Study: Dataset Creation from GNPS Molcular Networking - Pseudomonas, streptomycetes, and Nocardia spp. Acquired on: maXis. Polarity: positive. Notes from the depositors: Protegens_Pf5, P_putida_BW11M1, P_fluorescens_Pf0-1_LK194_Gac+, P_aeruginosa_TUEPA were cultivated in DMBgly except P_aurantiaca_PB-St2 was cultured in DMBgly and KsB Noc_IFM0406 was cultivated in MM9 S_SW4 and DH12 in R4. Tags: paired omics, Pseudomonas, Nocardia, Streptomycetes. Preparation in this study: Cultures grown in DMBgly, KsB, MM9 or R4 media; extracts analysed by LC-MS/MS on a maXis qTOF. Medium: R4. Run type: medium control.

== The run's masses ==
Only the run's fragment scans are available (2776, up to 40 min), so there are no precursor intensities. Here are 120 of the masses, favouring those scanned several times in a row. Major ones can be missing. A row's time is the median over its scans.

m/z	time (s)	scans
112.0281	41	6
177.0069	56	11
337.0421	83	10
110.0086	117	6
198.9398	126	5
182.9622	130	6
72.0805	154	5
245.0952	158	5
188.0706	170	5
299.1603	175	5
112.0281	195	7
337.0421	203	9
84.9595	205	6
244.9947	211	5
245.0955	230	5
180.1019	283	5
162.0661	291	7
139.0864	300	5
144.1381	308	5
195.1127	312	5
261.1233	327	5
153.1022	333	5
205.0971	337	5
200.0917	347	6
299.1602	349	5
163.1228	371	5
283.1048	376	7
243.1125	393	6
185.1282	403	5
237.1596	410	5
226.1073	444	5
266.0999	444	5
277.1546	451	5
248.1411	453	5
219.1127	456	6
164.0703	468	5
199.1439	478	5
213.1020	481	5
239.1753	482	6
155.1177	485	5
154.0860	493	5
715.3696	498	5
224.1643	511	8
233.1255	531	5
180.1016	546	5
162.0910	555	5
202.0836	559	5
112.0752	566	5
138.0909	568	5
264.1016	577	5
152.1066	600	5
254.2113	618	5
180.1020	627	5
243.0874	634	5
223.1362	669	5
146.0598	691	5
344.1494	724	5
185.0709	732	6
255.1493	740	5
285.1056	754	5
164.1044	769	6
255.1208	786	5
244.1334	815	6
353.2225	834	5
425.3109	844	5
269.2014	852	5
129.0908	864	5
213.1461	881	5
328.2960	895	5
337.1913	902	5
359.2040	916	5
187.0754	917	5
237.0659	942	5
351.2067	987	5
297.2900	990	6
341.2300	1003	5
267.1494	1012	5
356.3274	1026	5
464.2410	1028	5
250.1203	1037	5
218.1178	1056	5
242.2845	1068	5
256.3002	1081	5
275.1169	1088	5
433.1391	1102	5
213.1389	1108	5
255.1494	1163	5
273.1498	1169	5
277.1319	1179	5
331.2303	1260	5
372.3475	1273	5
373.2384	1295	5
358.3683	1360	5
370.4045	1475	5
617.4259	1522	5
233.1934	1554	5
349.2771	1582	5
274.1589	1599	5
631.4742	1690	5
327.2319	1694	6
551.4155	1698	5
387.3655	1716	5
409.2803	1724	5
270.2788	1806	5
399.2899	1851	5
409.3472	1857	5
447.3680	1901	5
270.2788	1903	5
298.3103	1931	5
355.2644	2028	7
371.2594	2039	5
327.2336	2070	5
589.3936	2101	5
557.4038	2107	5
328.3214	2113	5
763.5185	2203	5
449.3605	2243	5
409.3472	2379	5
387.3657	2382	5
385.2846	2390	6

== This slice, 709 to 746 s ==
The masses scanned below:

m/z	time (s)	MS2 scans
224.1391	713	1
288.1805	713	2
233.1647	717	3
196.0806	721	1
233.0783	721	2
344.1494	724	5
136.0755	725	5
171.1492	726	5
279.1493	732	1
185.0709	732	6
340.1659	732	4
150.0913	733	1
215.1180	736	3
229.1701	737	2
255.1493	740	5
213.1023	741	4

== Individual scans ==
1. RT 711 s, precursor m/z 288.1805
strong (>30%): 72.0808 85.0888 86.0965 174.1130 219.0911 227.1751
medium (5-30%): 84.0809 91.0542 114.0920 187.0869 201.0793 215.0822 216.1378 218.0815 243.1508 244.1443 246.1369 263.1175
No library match. No confident formula. Small ions: 114.0920 C6H12NO+, 86.0965 C5H12N+, 84.0809 C5H10N+, 72.0808 C4H10N+. Possible markers: 86.0965 (leucine or isoleucine immonium), 84.0809 (lysine or pipecolate immonium).

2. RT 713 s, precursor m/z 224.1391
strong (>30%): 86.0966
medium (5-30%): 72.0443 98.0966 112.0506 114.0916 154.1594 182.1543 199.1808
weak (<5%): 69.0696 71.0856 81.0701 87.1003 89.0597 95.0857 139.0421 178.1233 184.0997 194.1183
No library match. Candidate ion formulas, none certain: C11H18N3O2+ 0.15. Small ions: 98.0966 C6H12N+, 86.0966 C5H12N+, 72.0443 C3H6NO+. Possible markers: 86.0966 (leucine or isoleucine immonium).

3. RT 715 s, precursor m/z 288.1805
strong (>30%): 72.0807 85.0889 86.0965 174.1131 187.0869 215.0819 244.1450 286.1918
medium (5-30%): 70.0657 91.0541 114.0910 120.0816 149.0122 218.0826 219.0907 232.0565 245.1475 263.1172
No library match. No confident formula. Small ions: 120.0816 C8H10N+, 86.0965 C5H12N+, 72.0807 C4H10N+, 70.0657 C4H8N+. Possible markers: 120.0816 (phenylalanine immonium), 86.0965 (leucine or isoleucine immonium).

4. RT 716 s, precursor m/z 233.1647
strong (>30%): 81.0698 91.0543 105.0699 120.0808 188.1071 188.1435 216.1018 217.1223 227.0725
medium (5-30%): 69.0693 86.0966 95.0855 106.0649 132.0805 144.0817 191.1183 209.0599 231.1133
Tentative composition C14H21N2O+. This spectrum alone may not be enough to confirm it.
Annotated peaks:
m/z 69.0693 C5H9+
m/z 81.0698 C6H9+
m/z 86.0966 C5H12N+
m/z 91.0543 C7H7+
m/z 95.0855 C7H11+
m/z 105.0699 C8H9+
m/z 106.0649 C7H8N+
m/z 120.0808 C8H10N+
m/z 132.0805 C9H10N+
m/z 144.0817 C10H10N+ (loss of C4H11NO)
m/z 188.1071 C12H14NO+ (loss of C2H7N)
m/z 188.1435 C13H18N+ (loss of CH3NO)
m/z 191.1183 C11H15N2O+ (loss of C3H6)

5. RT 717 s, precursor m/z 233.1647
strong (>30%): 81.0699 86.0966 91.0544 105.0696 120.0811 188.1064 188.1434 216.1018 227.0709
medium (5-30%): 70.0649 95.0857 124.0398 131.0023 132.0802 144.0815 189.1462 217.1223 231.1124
Tentative composition C14H21N2O+. This spectrum alone may not be enough to confirm it.
Annotated peaks:
m/z 70.0649 C4H8N+
m/z 81.0699 C6H9+
m/z 86.0966 C5H12N+
m/z 91.0544 C7H7+
m/z 95.0857 C7H11+
m/z 105.0696 C8H9+
m/z 120.0811 C8H10N+
m/z 132.0802 C9H10N+
m/z 144.0815 C10H10N+ (loss of C4H11NO)
m/z 188.1064 C12H14NO+ (loss of C2H7N)
m/z 188.1434 C13H18N+ (loss of CH3NO)

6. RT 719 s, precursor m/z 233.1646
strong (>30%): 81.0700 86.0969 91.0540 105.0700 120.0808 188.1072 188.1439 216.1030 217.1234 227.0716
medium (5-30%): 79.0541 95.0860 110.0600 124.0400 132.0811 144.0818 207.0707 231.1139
Tentative composition C14H21N2O+. This spectrum alone may not be enough to confirm it.
Annotated peaks:
m/z 79.0541 C6H7+
m/z 81.0700 C6H9+
m/z 86.0969 C5H12N+
m/z 91.0540 C7H7+
m/z 95.0860 C7H11+
m/z 105.0700 C8H9+
m/z 110.0600 C6H8NO+
m/z 120.0808 C8H10N+
m/z 132.0811 C9H10N+
m/z 144.0818 C10H10N+ (loss of C4H11NO)
m/z 188.1072 C12H14NO+ (loss of C2H7N)
m/z 188.1439 C13H18N+ (loss of CH3NO)

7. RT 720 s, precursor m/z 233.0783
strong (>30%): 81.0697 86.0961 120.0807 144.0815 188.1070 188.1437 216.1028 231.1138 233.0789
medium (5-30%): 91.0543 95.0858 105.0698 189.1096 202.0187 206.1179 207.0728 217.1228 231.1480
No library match. No confident formula. Small ions: 105.0698 C8H9+, 95.0858 C7H11+, 91.0543 C7H7+, 86.0961 C5H12N+, 81.0697 C6H9+. Possible markers: 91.0543 (benzyl or tropylium), 86.0961 (leucine or isoleucine immonium).

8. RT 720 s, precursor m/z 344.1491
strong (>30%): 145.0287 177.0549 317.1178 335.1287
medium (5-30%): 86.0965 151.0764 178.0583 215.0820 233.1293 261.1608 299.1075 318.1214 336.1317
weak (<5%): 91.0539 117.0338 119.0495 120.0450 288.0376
The ion is C19H22NO5+. Much of the strong signal is not assigned to this ion.

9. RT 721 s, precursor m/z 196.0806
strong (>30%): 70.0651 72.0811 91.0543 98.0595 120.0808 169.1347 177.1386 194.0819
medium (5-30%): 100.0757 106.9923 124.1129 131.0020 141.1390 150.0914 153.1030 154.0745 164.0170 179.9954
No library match. No confident formula. Small ions: 124.1129 C8H14N+, 120.0808 C8H10N+, 91.0543 C7H7+, 72.0811 C4H10N+, 70.0651 C4H8N+. Possible markers: 120.0808 (phenylalanine immonium), 91.0543 (benzyl or tropylium), 70.0651 (proline immonium).

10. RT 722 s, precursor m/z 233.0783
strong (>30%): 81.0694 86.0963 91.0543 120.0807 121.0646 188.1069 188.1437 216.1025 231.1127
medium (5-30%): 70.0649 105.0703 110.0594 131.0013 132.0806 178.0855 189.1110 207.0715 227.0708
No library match. No confident formula. Small ions: 105.0703 C8H9+, 91.0543 C7H7+, 86.0963 C5H12N+, 81.0694 C6H9+, 70.0649 C4H8N+. Possible markers: 91.0543 (benzyl or tropylium), 86.0963 (leucine or isoleucine immonium), 70.0649 (proline immonium).

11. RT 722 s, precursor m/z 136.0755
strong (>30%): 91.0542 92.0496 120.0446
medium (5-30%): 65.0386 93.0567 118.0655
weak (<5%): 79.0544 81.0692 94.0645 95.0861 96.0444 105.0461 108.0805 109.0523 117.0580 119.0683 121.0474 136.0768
The ion is C8H10NO+.
Annotated peaks:
m/z 65.0386 C5H5+ (loss of C3H5NO)
m/z 91.0542 C7H7+ (loss of CH3NO)
m/z 92.0496 C6H6N+ (loss of C2H4O)
m/z 93.0567 C6H7N+•
m/z 94.0645 C6H8N+ (loss of C2H2O)
m/z 96.0444 C5H6NO+ (loss of C3H4)
m/z 118.0655 C8H8N+ (loss of H2O)
m/z 120.0446 C7H6NO+ (loss of CH4)
m/z 136.0768 C8H10NO+ precursor

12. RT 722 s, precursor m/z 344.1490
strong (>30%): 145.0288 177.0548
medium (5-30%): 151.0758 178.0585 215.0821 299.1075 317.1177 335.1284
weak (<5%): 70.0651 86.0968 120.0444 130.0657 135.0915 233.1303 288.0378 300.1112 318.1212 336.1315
The ion is C19H22NO5+.
Annotated peaks:
m/z 70.0651 C4H8N+
m/z 86.0968 C5H12N+
m/z 145.0288 C9H5O2+
m/z 151.0758 C9H11O2+
m/z 177.0548 C10H9O3+

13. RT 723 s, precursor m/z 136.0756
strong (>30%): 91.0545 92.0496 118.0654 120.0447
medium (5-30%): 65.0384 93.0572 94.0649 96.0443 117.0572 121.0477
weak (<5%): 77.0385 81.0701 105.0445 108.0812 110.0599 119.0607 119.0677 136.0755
The ion is C8H10NO+.
Annotated peaks:
m/z 65.0384 C5H5+ (loss of C3H5NO)
m/z 81.0701 C6H9+ (loss of C2HNO)
m/z 91.0545 C7H7+ (loss of CH3NO)
m/z 92.0496 C6H6N+ (loss of C2H4O)
m/z 93.0572 C6H7N+•
m/z 94.0649 C6H8N+ (loss of C2H2O)
m/z 96.0443 C5H6NO+ (loss of C3H4)
m/z 108.0812 C7H10N+ (loss of CO)
m/z 110.0599 C6H8NO+ (loss of C2H2)
m/z 118.0654 C8H8N+ (loss of H2O)
m/z 120.0447 C7H6NO+ (loss of CH4)
m/z 136.0755 C8H10NO+ precursor

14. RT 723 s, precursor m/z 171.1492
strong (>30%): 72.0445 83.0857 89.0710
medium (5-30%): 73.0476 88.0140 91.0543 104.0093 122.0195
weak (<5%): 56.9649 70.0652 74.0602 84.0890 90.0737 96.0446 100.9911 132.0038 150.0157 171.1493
Likely formula C9H18N2O ([M+H]+, ion C9H19N2O+).
Candidates for C9H18N2O [M+H]+, with the chance of each:
3-Cyclohexyl-1,1-dimethylurea, CN(C)C(=O)NC1CCCCC1: 0.47
other: 0.53
Annotated peaks:
m/z 72.0445 C3H6NO+ (loss of C6H13N)
m/z 74.0602 C3H8NO+ (loss of C6H11N)
m/z 83.0857 C6H11+ (loss of C3H8N2O)
m/z 89.0710 C3H9N2O+ (loss of C6H10)
m/z 91.0543 C7H7+
m/z 171.1493 C9H19N2O+ precursor

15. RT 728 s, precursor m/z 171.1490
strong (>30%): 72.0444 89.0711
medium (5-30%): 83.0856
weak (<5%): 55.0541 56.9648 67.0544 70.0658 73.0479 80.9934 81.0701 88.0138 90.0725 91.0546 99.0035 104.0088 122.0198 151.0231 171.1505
Likely formula C9H18N2O ([M+H]+, ion C9H19N2O+).
Candidates for C9H18N2O [M+H]+, with the chance of each:
3-Cyclohexyl-1,1-dimethylurea, CN(C)C(=O)NC1CCCCC1: 0.27
other: 0.73
Annotated peaks:
m/z 72.0444 C3H6NO+ (loss of C6H13N)
m/z 83.0856 C6H11+ (loss of C3H8N2O)
m/z 89.0711 C3H9N2O+ (loss of C6H10)
m/z 91.0546 C7H7+
m/z 171.1505 C9H19N2O+ precursor

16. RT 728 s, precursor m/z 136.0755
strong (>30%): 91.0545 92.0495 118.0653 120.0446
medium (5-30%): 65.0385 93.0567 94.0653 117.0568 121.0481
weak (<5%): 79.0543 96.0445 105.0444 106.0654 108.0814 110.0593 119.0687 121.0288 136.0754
The ion is C8H10NO+.
Annotated peaks:
m/z 65.0385 C5H5+ (loss of C3H5NO)
m/z 91.0545 C7H7+ (loss of CH3NO)
m/z 92.0495 C6H6N+ (loss of C2H4O)
m/z 94.0653 C6H8N+ (loss of C2H2O)
m/z 96.0445 C5H6NO+ (loss of C3H4)
m/z 118.0653 C8H8N+ (loss of H2O)
m/z 120.0446 C7H6NO+ (loss of CH4)
m/z 136.0754 C8H10NO+ precursor

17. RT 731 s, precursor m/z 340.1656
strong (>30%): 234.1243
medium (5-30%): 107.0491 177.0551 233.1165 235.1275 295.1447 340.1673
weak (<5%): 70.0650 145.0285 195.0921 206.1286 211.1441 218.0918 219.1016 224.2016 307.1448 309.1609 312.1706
Likely formula C19H21N3O3 ([M+H]+, ion C19H22N3O3+).
Annotated peaks:
m/z 107.0491 C7H7O+
m/z 177.0551 C10H9O3+
m/z 219.1016 C13H15O3+
m/z 234.1243 C12H16N3O2+
m/z 295.1447 C18H19N2O2+ (loss of CH3NO)
m/z 340.1673 C19H22N3O3+ precursor

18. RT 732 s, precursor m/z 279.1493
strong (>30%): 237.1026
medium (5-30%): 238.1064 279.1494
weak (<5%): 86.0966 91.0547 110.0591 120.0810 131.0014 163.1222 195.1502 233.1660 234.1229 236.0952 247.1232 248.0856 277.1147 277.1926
[M+H]+ of C18H18N2O, probably Proquazone, Cc1ccc2c(-c3ccccc3)nc(=O)n(C(C)C)c2c1.
Candidates for C18H18N2O [M+H]+, with the chance of each:
Proquazone, Cc1ccc2c(-c3ccccc3)nc(=O)n(C(C)C)c2c1: 0.71
other: 0.29
Annotated peaks:
m/z 237.1026 C15H13N2O+ (loss of C3H6)
m/z 279.1494 C18H19N2O+ precursor

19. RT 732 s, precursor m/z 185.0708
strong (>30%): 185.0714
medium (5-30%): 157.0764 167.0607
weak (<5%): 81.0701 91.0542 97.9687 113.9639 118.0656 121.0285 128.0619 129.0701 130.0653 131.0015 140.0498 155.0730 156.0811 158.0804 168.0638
Likely formula C11H8N2O ([M+H]+, ion C11H9N2O+).
Annotated peaks:
m/z 91.0542 C7H7+ (loss of C4H2N2O)
m/z 118.0656 C8H8N+ (loss of C3HNO)
m/z 129.0701 C10H9+ (loss of CN2O)
m/z 130.0653 C9H8N+ (loss of C2HNO)
m/z 140.0498 C10H6N+ (loss of CH3NO)
m/z 157.0764 C10H9N2+ (loss of CO)
m/z 167.0607 C11H7N2+ (loss of H2O)
m/z 185.0714 C11H9N2O+ precursor

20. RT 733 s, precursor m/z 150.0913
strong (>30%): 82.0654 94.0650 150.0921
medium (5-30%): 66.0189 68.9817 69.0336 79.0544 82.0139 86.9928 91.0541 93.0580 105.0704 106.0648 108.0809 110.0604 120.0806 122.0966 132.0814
The ion is C9H12NO+.
Annotated peaks:
m/z 69.0336 C4H5O+ (loss of C5H7N)
m/z 79.0544 C6H7+ (loss of C3H5NO)
m/z 82.0654 C5H8N+ (loss of C4H4O)
m/z 91.0541 C7H7+ (loss of C2H5NO)
m/z 93.0580 C6H7N+•
m/z 94.0650 C6H8N+ (loss of C3H4O)
m/z 105.0704 C8H9+ (loss of CH3NO)
m/z 106.0648 C7H8N+ (loss of C2H4O)
m/z 108.0809 C7H10N+ (loss of C2H2O)
m/z 110.0604 C6H8NO+ (loss of C3H4)
m/z 120.0806 C8H10N+ (loss of CH2O)
m/z 122.0966 C8H12N+ (loss of CO)
m/z 132.0814 C9H10N+ (loss of H2O)
m/z 150.0921 C9H12NO+ precursor

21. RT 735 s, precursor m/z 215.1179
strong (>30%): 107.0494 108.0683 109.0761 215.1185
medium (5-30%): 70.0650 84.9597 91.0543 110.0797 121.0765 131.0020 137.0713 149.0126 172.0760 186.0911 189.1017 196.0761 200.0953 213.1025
Likely formula C13H14N2O ([M+H]+, ion C13H15N2O+).
Annotated peaks:
m/z 70.0650 C4H8N+
m/z 91.0543 C7H7+
m/z 107.0494 C7H7O+
m/z 108.0683 C6H8N2+•
m/z 109.0761 C6H9N2+
m/z 121.0765 C7H9N2+ (loss of C6H6O)
m/z 137.0713 C7H9N2O+ (loss of C6H6)
m/z 172.0760 C11H10NO+ (loss of C2H5N)
m/z 186.0911 C12H12NO+ (loss of CH3N)
m/z 189.1017 C11H13N2O+ (loss of C2H2)
m/z 215.1185 C13H15N2O+ precursor

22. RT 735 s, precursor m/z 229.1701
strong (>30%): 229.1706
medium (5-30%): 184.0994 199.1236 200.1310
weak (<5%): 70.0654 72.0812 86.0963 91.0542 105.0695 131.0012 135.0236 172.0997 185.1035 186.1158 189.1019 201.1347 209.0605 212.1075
Likely formula C15H20N2 ([M+H]+, ion C15H21N2+). Likely class: Quinolines and derivatives.
Candidates for C15H20N2 [M+H]+, with the chance of each:
GNF-Pf-3651, CCCc1c(CC)c(=N)c2ccccc2n1C: 0.35
other: 0.65
Annotated peaks:
m/z 70.0654 C4H8N+
m/z 72.0812 C4H10N+
m/z 86.0963 C5H12N+
m/z 91.0542 C7H7+
m/z 105.0695 C8H9+
m/z 186.1158 C12H14N2+•
m/z 199.1236 C13H15N2+ (loss of C2H6)
m/z 200.1310 C13H16N2+•
m/z 229.1706 C15H21N2+ precursor

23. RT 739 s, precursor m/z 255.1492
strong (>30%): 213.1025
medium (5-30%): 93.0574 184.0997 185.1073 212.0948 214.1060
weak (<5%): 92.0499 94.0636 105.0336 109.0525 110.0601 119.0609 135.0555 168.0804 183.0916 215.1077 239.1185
The ion is C16H19N2O+.
Annotated peaks:
m/z 93.0574 C6H7N+•
m/z 184.0997 C12H12N2+•
m/z 185.1073 C12H13N2+ (loss of C4H6O)
m/z 212.0948 C13H12N2O+•
m/z 213.1025 C13H13N2O+ (loss of C3H6)

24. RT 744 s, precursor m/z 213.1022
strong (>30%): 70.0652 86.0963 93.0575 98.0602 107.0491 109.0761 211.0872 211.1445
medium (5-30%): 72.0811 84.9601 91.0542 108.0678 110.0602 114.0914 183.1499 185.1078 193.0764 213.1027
Tentative composition C13H13N2O+.
Annotated peaks:
m/z 70.0652 C4H8N+
m/z 91.0542 C7H7+
m/z 93.0575 C6H7N+•
m/z 98.0602 C5H8NO+
m/z 107.0491 C7H7O+
m/z 108.0678 C6H8N2+•
m/z 109.0761 C6H9N2+
m/z 110.0602 C6H8NO+
m/z 185.1078 C12H13N2+ (loss of CO)
m/z 213.1027 C13H13N2O+ precursor

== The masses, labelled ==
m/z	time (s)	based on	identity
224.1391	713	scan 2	unlabelled
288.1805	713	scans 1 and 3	unlabelled
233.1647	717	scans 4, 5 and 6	tentatively C14H21N2O+
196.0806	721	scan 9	unlabelled
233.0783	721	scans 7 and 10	unlabelled
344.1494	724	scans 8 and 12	probably C19H22NO5+ (the spectrum may be mixed)
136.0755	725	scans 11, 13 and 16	C8H10NO+
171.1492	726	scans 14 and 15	probably C9H18N2O [M+H]+
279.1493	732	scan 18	likely Proquazone, C18H18N2O [M+H]+
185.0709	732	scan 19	probably C11H8N2O [M+H]+
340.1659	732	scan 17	probably C19H21N3O3 [M+H]+
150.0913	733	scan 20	C9H12NO+
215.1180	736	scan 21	probably C13H14N2O [M+H]+
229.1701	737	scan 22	probably C15H20N2 [M+H]+
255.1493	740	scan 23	C16H19N2O+
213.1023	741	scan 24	tentatively C13H13N2O+